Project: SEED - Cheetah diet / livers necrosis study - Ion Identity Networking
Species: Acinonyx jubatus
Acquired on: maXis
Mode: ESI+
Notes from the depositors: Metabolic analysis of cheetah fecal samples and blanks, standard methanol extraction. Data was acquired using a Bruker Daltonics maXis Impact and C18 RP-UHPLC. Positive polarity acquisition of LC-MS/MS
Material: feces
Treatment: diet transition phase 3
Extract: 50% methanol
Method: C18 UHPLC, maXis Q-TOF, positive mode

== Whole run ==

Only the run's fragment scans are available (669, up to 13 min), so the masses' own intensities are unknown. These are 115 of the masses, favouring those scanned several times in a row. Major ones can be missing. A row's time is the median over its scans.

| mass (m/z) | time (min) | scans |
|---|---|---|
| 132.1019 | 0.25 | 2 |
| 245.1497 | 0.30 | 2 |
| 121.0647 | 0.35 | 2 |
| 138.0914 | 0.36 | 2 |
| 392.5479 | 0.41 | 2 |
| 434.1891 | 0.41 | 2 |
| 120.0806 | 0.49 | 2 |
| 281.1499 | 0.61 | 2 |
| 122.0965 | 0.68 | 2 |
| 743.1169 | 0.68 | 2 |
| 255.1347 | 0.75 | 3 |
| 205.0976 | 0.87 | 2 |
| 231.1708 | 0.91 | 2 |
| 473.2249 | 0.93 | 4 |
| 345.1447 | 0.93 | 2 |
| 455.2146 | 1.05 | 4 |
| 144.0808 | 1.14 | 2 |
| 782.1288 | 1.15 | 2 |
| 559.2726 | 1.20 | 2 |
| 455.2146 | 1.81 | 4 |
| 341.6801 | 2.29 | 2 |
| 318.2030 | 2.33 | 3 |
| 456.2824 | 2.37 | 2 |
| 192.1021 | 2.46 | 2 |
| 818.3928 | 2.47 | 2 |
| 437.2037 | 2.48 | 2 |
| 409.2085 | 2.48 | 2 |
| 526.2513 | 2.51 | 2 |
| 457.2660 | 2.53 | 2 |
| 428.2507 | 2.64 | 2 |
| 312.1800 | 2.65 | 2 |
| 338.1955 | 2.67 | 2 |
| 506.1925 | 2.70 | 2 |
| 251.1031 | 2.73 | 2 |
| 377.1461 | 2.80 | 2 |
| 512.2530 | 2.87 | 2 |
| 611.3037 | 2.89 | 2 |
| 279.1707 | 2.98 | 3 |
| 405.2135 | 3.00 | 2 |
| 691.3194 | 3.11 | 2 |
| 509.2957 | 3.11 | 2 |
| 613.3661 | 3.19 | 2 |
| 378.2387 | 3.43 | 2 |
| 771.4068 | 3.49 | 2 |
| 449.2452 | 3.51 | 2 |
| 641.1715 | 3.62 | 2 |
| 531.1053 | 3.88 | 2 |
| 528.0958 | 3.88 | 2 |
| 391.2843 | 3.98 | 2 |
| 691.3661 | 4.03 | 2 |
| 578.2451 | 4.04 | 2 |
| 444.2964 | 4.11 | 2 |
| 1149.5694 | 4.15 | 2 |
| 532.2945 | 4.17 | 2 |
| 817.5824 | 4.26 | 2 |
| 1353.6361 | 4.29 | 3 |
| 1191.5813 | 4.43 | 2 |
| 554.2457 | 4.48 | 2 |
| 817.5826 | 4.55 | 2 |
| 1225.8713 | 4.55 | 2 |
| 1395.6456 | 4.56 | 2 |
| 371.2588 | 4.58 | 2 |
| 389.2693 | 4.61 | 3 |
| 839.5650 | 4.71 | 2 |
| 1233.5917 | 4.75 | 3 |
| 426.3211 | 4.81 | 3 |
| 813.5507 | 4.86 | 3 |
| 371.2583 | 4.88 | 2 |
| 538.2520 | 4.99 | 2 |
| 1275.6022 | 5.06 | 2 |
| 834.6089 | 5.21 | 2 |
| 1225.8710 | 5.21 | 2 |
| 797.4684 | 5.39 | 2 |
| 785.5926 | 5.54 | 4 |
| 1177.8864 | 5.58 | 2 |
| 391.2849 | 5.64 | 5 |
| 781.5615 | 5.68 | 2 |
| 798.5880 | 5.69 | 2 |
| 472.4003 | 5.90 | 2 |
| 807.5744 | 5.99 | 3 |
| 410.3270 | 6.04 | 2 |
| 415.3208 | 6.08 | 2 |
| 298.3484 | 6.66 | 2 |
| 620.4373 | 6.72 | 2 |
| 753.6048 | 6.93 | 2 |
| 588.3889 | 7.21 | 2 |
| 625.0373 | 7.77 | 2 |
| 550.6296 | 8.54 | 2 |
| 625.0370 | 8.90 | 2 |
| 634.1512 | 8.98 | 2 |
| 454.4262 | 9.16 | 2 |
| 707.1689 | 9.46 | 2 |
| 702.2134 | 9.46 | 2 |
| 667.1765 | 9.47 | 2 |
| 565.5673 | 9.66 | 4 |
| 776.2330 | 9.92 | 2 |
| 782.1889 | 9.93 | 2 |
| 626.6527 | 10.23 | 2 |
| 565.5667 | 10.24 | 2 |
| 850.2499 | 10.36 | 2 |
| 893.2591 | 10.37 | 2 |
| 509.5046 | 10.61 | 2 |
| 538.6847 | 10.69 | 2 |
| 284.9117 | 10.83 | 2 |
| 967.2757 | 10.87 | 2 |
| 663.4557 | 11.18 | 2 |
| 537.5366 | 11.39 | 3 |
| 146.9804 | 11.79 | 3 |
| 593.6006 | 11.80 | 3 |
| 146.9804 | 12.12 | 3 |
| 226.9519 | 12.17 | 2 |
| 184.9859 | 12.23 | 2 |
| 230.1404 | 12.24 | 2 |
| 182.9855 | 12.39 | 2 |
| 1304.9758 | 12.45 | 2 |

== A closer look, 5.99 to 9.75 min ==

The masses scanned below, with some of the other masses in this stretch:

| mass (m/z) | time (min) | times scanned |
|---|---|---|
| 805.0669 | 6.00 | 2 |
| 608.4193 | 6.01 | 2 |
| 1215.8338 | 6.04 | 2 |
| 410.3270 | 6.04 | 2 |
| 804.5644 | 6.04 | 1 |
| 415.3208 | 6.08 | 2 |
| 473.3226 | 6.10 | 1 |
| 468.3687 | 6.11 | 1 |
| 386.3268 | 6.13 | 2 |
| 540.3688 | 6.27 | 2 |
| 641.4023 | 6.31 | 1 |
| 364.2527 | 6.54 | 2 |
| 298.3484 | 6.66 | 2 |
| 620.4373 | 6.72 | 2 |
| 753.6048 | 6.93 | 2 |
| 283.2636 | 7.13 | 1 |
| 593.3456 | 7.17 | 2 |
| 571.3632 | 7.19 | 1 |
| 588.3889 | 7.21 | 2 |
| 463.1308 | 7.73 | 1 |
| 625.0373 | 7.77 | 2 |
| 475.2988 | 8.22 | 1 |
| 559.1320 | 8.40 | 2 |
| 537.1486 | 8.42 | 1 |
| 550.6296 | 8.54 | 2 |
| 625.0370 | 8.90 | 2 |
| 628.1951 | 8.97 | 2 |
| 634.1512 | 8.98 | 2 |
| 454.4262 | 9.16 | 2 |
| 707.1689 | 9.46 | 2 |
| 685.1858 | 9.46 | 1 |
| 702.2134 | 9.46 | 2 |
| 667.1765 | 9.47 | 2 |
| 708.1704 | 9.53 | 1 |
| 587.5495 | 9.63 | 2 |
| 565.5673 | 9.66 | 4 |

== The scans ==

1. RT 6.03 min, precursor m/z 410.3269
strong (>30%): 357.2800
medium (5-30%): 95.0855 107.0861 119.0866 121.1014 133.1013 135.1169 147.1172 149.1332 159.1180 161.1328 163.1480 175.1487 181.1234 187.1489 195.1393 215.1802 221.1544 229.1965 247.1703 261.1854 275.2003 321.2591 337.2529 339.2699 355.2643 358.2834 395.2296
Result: Likely ChenoDeoxyCholic acid, CC(CCC(=O)O)C1CCC2C3C(O)CC4CC(O)CCC4(C)C3CCC12C or a close isomer (C24H40O4, [M+NH4]+). Likely class: Steroids and steroid derivatives.
Peak assignments: 95.0855 C7H11+; 107.0861 C8H11+; 121.1014 C9H13+; 133.1013 C10H13+; 135.1169 C10H15+; 147.1172 C11H15+; 149.1332 C11H17+; 161.1328 C12H17+; 163.1480 C12H19+; 175.1487 C13H19+; 181.1234 C11H17O2+; 187.1489 C14H19+; 215.1802 C16H23+; 221.1544 C14H21O2+; 321.2591 C24H33+; 357.2800 C24H37O2+ loss of 2 H2O + NH3

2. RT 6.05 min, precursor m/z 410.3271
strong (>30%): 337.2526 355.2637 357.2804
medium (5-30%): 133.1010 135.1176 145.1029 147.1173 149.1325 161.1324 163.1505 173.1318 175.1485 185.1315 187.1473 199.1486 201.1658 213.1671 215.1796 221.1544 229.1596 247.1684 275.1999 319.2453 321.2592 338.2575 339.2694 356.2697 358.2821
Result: Composition C24H44NO4+; not identified further.

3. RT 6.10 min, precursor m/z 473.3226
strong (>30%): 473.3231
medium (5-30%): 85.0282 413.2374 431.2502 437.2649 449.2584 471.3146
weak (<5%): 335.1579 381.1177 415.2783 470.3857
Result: Ion formula probably C27H46NaO5+. This scan alone may not settle the call.

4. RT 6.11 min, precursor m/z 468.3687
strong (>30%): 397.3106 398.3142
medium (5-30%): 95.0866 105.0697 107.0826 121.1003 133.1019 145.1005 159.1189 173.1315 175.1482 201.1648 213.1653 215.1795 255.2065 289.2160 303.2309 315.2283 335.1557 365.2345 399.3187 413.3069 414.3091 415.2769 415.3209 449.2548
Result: Likely trihydroxycholestanoic acid, CC(CCCC(C)C1CCC2C3C(O)CC4CC(O)CCC4(C)C3CC(O)C12C)C(=O)O or a close isomer (C27H46O5, [M+NH4]+). Likely class: Steroids and steroid derivatives.
Candidates for C27H46O5 [M+NH4]+, with the chance of each: trihydroxycholestanoic acid, CC(CCCC(C)C1CCC2C3C(O)CC4CC(O)CCC4(C)C3CC(O)C12C)C(=O)O, p=0.27; CCCC1C(O)C2C(CC(O)C3(C)C(C(C)CCC(=O)O)CCC23)C2(C)CCC(O)CC12, p=0.11; 1beta,3alpha,7alpha-trihydroxy-5beta-cholestan-26-oic acid, CC(CCCC(C)C1CCC2C3C(O)CC4CC(O)CC(O)C4(C)C3CCC12C)C(=O)O, p=0.06; CC(CCCC(C)C1CC(O)C2C3C(O)CC4CC(O)CCC4(C)C3CCC12C)C(=O)O, p=0.05; 3alpha,7alpha,24-trihydroxy-5beta-cholestan-26-oic acid, CC(CCC(O)C(C)C(=O)O)C1CCC2C3C(O)CC4CC(O)CCC4(C)C3CCC12C, p=0.05; other, p=0.46
Peak assignments: 95.0866 C7H11+; 105.0697 C8H9+; 121.1003 C9H13+; 133.1019 C10H13+; 145.1005 C11H13+; 175.1482 C13H19+; 201.1648 C15H21+; 215.1795 C16H23+; 397.3106 C27H41O2+; 415.3209 C27H43O3+ loss of 2 H2O + NH3

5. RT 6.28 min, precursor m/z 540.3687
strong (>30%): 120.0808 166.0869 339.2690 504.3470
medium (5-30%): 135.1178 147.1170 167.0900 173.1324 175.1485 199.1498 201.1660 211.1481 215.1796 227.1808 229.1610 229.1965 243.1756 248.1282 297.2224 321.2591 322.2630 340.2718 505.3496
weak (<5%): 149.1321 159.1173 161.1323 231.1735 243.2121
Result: Likely Phe-DCA, CC(CCC(=O)NC(Cc1ccccc1)C(=O)O)C1CCC2C3CCC4CC(O)CCC4(C)C3CC(O)C12C (C33H49NO5, [M+H]+). Likely class: Steroids and steroid derivatives.
Candidates for C33H49NO5 [M+H]+, with the chance of each: Phe-DCA, CC(CCC(=O)NC(Cc1ccccc1)C(=O)O)C1CCC2C3CCC4CC(O)CCC4(C)C3CC(O)C12C, p=0.73; Phenylalanine conjugated chenodeoxycholic acid, CC(CCC(=O)NC(Cc1ccccc1)C(=O)O)C1CCC2C3C(O)CC4CC(O)CCC4(C)C3CCC12C, p=0.04; other, p=0.23
Peak assignments: 120.0808 C8H10N+ phenylalanine immonium; 135.1178 C10H15+; 147.1170 C11H15+; 149.1321 C11H17+; 159.1173 C12H15+; 161.1323 C12H17+; 166.0869 C9H12NO2+ from *NC(Cc1ccccc1)C(=O)O; 173.1324 C13H17+; 175.1485 C13H19+; 211.1481 C16H19+; 215.1796 C16H23+; 231.1735 C16H23O+; 248.1282 C14H18NO3+ from *C(C)CCC(=O)NC(Cc1ccccc1)C(=O)O; 297.2224 C21H29O+; 321.2591 C24H33+; 339.2690 C24H35O+; 504.3470 C33H46NO3+ loss of 2 H2O

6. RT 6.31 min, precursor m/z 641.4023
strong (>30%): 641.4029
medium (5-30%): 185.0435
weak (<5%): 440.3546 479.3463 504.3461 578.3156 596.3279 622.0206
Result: Ion formula probably C36H58NaO8+. This scan alone may not settle the call.

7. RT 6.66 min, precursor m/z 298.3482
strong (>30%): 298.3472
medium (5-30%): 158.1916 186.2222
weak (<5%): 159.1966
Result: Tentatively Octyl-decyl-dimethylammonium, CCCCCCCCCC[N+](C)(C)CCCCCCCC or a related isomer (C20H44N, [M]+). Likely class: Organonitrogen compounds.
Candidates for C20H44N [M]+, with the chance of each: Octyl-decyl-dimethylammonium, CCCCCCCCCC[N+](C)(C)CCCCCCCC, p=0.50; other, p=0.50
Peak assignments: 186.2222 C12H28N+; 298.3472 C20H44N+ precursor

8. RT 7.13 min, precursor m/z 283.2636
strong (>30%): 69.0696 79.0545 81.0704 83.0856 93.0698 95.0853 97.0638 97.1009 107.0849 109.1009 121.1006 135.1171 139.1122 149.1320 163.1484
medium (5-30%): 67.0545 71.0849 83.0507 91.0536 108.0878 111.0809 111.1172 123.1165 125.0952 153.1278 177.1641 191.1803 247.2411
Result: Ion C18H35O2+, likely [M+H]+ of C18H34O2; structure open. Likely class: Fatty Acyls.
Peak assignments: 67.0545 C5H7+; 69.0696 C5H9+; 71.0849 C5H11+; 79.0545 C6H7+; 81.0704 C6H9+; 83.0856 C6H11+; 91.0536 C7H7+; 93.0698 C7H9+; 95.0853 C7H11+; 97.1009 C7H13+; 107.0849 C8H11+; 109.1009 C8H13+; 111.0809 C7H11O+; 111.1172 C8H15+; 121.1006 C9H13+; 123.1165 C9H15+; 135.1171 C10H15+; 139.1122 C9H15O+; 149.1320 C11H17+; 153.1278 C10H17O+

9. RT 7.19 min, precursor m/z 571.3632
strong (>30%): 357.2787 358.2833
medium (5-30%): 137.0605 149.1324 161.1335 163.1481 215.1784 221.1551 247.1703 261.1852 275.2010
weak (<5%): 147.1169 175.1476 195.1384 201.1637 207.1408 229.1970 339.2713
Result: Ion formula probably C34H51O7+.
Peak assignments: 137.0605 C8H9O2+; 147.1169 C11H15+; 149.1324 C11H17+; 161.1335 C12H17+; 163.1481 C12H19+; 175.1476 C13H19+; 195.1384 C12H19O2+; 201.1637 C15H21+; 247.1703 C16H23O2+; 261.1852 C17H25O2+; 275.2010 C18H27O2+; 357.2787 C24H37O2+

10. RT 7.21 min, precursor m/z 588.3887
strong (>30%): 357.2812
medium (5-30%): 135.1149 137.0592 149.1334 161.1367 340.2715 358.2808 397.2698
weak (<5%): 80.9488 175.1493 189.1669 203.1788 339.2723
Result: Ion formula probably C34H54NO7+. This scan alone may not settle the call.

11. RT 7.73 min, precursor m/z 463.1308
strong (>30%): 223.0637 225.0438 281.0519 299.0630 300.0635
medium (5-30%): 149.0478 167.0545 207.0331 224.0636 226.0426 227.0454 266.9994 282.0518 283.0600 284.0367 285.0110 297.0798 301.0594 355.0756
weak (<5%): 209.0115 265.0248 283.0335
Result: No confident formula. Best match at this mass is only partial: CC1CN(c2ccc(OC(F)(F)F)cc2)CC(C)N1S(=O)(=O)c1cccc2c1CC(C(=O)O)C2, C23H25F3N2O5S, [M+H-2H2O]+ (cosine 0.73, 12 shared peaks).

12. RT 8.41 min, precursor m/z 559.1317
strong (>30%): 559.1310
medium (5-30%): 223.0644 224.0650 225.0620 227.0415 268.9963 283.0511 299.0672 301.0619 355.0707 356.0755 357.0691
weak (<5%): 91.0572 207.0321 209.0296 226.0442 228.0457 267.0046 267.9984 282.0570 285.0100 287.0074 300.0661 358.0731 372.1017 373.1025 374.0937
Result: Reads as siloxane background ion. This scan alone may not settle the call.

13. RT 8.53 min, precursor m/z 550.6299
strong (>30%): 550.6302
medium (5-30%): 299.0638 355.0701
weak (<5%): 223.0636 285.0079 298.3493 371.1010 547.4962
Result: Reads as siloxane background ion.

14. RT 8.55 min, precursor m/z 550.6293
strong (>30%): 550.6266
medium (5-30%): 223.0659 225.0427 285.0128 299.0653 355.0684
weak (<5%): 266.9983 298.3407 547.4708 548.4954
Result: Reads as siloxane background ion.

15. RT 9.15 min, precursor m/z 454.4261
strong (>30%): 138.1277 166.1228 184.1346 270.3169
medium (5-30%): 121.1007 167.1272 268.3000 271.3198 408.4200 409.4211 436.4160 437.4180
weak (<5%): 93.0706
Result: Composition C28H56NO3+; not identified further. Likely class: Fatty Acyls.
Peak assignments: 93.0706 C7H9+; 121.1007 C9H13+; 138.1277 C9H16N+; 166.1228 C10H16NO+; 268.3000 C18H38N+; 408.4200 C27H54NO+ loss of CH2O2; 436.4160 C28H54NO2+ loss of H2O

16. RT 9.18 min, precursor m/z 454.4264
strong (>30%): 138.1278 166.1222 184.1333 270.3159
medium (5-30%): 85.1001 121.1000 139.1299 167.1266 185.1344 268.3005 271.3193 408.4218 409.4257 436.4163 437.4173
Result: Tentatively 10-(octadecylamino)-10-oxodecanoic acid, CCCCCCCCCCCCCCCCCCNC(=O)CCCCCCCCC(=O)O or a related isomer (C28H55NO3, [M+H]+). Likely class: Fatty Acyls.
Peak assignments: 138.1278 C9H16N+; 166.1222 C10H16NO+; 184.1333 C10H18NO2+; 268.3005 C18H38N+; 270.3159 C18H40N+; 408.4218 C27H54NO+ loss of CH2O2; 436.4163 C28H54NO2+ loss of H2O

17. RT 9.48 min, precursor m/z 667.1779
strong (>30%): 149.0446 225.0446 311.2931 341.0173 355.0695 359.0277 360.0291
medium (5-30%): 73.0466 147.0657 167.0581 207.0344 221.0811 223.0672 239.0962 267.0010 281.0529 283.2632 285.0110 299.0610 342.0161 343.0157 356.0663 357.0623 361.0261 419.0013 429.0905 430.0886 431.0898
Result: Reads as siloxane background ion.

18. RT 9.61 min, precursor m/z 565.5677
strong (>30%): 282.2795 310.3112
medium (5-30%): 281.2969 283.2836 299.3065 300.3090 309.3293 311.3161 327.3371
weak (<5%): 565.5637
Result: Likely N-[2-(hexadecanoylamino)ethyl]octadecanamide, CCCCCCCCCCCCCCCCCC(=O)NCCNC(=O)CCCCCCCCCCCCCCC or a close isomer (C36H72N2O2, [M+H]+). Likely class: Fatty Acyls.
Peak assignments: 282.2795 C18H36NO+; 299.3065 C18H39N2O+; 310.3112 C20H40NO+; 327.3371 C20H43N2O+; 565.5637 C36H73N2O2+ precursor

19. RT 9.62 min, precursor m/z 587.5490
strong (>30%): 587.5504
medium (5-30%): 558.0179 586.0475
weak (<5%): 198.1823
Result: Elutes with scan 18, and together they fit one molecule, C36H72N2O2, as [M+H]+ there and [M+Na]+ here. So this ion is probably C36H72N2NaO2+.

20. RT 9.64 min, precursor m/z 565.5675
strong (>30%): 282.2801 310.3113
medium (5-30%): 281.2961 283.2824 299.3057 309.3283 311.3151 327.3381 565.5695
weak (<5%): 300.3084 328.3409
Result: Likely N-[2-(hexadecanoylamino)ethyl]octadecanamide, CCCCCCCCCCCCCCCCCC(=O)NCCNC(=O)CCCCCCCCCCCCCCC or a close isomer (C36H72N2O2, [M+H]+). Likely class: Fatty Acyls.
Peak assignments: 281.2961 C18H37N2+; 282.2801 C18H36NO+; 299.3057 C18H39N2O+; 310.3113 C20H40NO+; 327.3381 C20H43N2O+; 565.5695 C36H73N2O2+ precursor

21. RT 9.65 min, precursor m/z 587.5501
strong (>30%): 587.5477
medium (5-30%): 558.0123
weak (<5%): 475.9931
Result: Elutes with scan 18, and the two masses fit one molecule, C36H72N2O2, as [M+H]+ there and [M+Na]+ here. That would make the ion C36H72N2NaO2+.

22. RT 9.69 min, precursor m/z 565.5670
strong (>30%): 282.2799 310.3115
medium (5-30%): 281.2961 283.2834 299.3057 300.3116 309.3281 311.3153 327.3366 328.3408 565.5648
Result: Likely N-[2-(hexadecanoylamino)ethyl]octadecanamide, CCCCCCCCCCCCCCCCCC(=O)NCCNC(=O)CCCCCCCCCCCCCCC or a close isomer (C36H72N2O2, [M+H]+). Likely class: Fatty Acyls.
Peak assignments: 281.2961 C18H37N2+; 282.2799 C18H36NO+; 299.3057 C18H39N2O+; 310.3115 C20H40NO+; 327.3366 C20H43N2O+; 565.5648 C36H73N2O2+ precursor

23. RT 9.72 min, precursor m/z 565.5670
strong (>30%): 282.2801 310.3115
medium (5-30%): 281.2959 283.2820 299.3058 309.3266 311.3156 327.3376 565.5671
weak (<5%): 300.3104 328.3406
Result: Likely N-[2-(hexadecanoylamino)ethyl]octadecanamide, CCCCCCCCCCCCCCCCCC(=O)NCCNC(=O)CCCCCCCCCCCCCCC or a close isomer (C36H72N2O2, [M+H]+). Likely class: Fatty Acyls.
Peak assignments: 281.2959 C18H37N2+; 282.2801 C18H36NO+; 299.3058 C18H39N2O+; 309.3266 C20H41N2+; 310.3115 C20H40NO+; 327.3376 C20H43N2O+; 565.5671 C36H73N2O2+ precursor

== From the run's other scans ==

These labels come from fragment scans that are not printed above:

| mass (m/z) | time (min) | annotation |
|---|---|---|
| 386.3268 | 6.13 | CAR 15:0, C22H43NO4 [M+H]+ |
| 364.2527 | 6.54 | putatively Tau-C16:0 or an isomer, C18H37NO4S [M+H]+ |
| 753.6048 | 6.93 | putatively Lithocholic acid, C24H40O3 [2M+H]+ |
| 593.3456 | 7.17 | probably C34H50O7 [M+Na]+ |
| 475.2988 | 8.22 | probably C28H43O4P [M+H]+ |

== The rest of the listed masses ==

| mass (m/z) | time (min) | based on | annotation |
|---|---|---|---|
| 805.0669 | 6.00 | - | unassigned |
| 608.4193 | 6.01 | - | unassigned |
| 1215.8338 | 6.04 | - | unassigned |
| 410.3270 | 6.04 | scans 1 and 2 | likely ChenoDeoxyCholic acid or an isomer, C24H40O4 [M+NH4]+ |
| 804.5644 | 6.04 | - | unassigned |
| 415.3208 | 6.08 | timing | probably [M+H-2H2O]+ of the molecule that gives 468.3687 (likely trihydroxycholestanoic acid or an isomer) |
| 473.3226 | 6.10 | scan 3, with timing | probably [M+Na]+ of the molecule that gives 468.3687 (likely trihydroxycholestanoic acid or an isomer) |
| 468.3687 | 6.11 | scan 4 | likely trihydroxycholestanoic acid or an isomer, C27H46O5 [M+NH4]+ |
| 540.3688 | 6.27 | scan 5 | likely Phe-DCA, C33H49NO5 [M+H]+ |
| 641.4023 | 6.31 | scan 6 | tentatively C36H58NaO8+ |
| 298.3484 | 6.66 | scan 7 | tentatively Octyl-decyl-dimethylammonium or an isomer, C20H44N [M]+, usually a lab contaminant |
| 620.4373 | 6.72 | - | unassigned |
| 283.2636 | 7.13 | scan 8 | probably C18H34O2 [M+H]+ |
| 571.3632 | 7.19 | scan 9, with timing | probably [M+H]+ of the molecule that gives 593.3456 (C34H50O7) |
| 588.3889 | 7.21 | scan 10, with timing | probably [M+NH4]+ of the molecule that gives 593.3456 (C34H50O7) |
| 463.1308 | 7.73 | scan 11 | unassigned |
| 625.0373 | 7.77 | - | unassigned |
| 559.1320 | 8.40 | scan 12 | probably a siloxane background ion |
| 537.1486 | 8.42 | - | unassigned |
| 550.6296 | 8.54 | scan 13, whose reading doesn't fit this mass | unassigned |
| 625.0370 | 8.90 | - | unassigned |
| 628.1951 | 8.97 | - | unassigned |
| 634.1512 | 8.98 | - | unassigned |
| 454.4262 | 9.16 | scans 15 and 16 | tentatively 10-(octadecylamino)-10-oxodecanoic acid or an isomer, C28H55NO3 [M+H]+, usually a lab contaminant |
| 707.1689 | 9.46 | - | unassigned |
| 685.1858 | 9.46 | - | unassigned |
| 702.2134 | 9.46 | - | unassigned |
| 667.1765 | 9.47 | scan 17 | probably a siloxane background ion |
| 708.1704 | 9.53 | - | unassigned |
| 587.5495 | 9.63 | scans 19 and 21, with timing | probably [M+Na]+ of the molecule that gives 565.5673 (likely N-[2-(hexadecanoylamino)ethyl]octadecanamide or an isomer), usually a lab contaminant |
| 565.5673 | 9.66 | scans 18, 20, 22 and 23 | likely N-[2-(hexadecanoylamino)ethyl]octadecanamide or an isomer, C36H72N2O2 [M+H]+, usually a lab contaminant |

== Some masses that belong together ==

- At 6.11 min, 3 masses probably come from one molecule, likely trihydroxycholestanoic acid or an isomer (C27H46O5): 468.3687 [M+NH4]+, 473.3226 [M+Na]+ and 415.3208 [M+H-2H2O]+.
- At 7.17 min, 3 masses probably come from one molecule, C34H50O7: 593.3456 [M+Na]+, 571.3632 [M+H]+ and 588.3889 [M+NH4]+.
- At 9.66 min, 2 masses probably come from one molecule, likely N-[2-(hexadecanoylamino)ethyl]octadecanamide or an isomer (C36H72N2O2), usually a lab contaminant: 565.5673 [M+H]+ and 587.5495 [M+Na]+.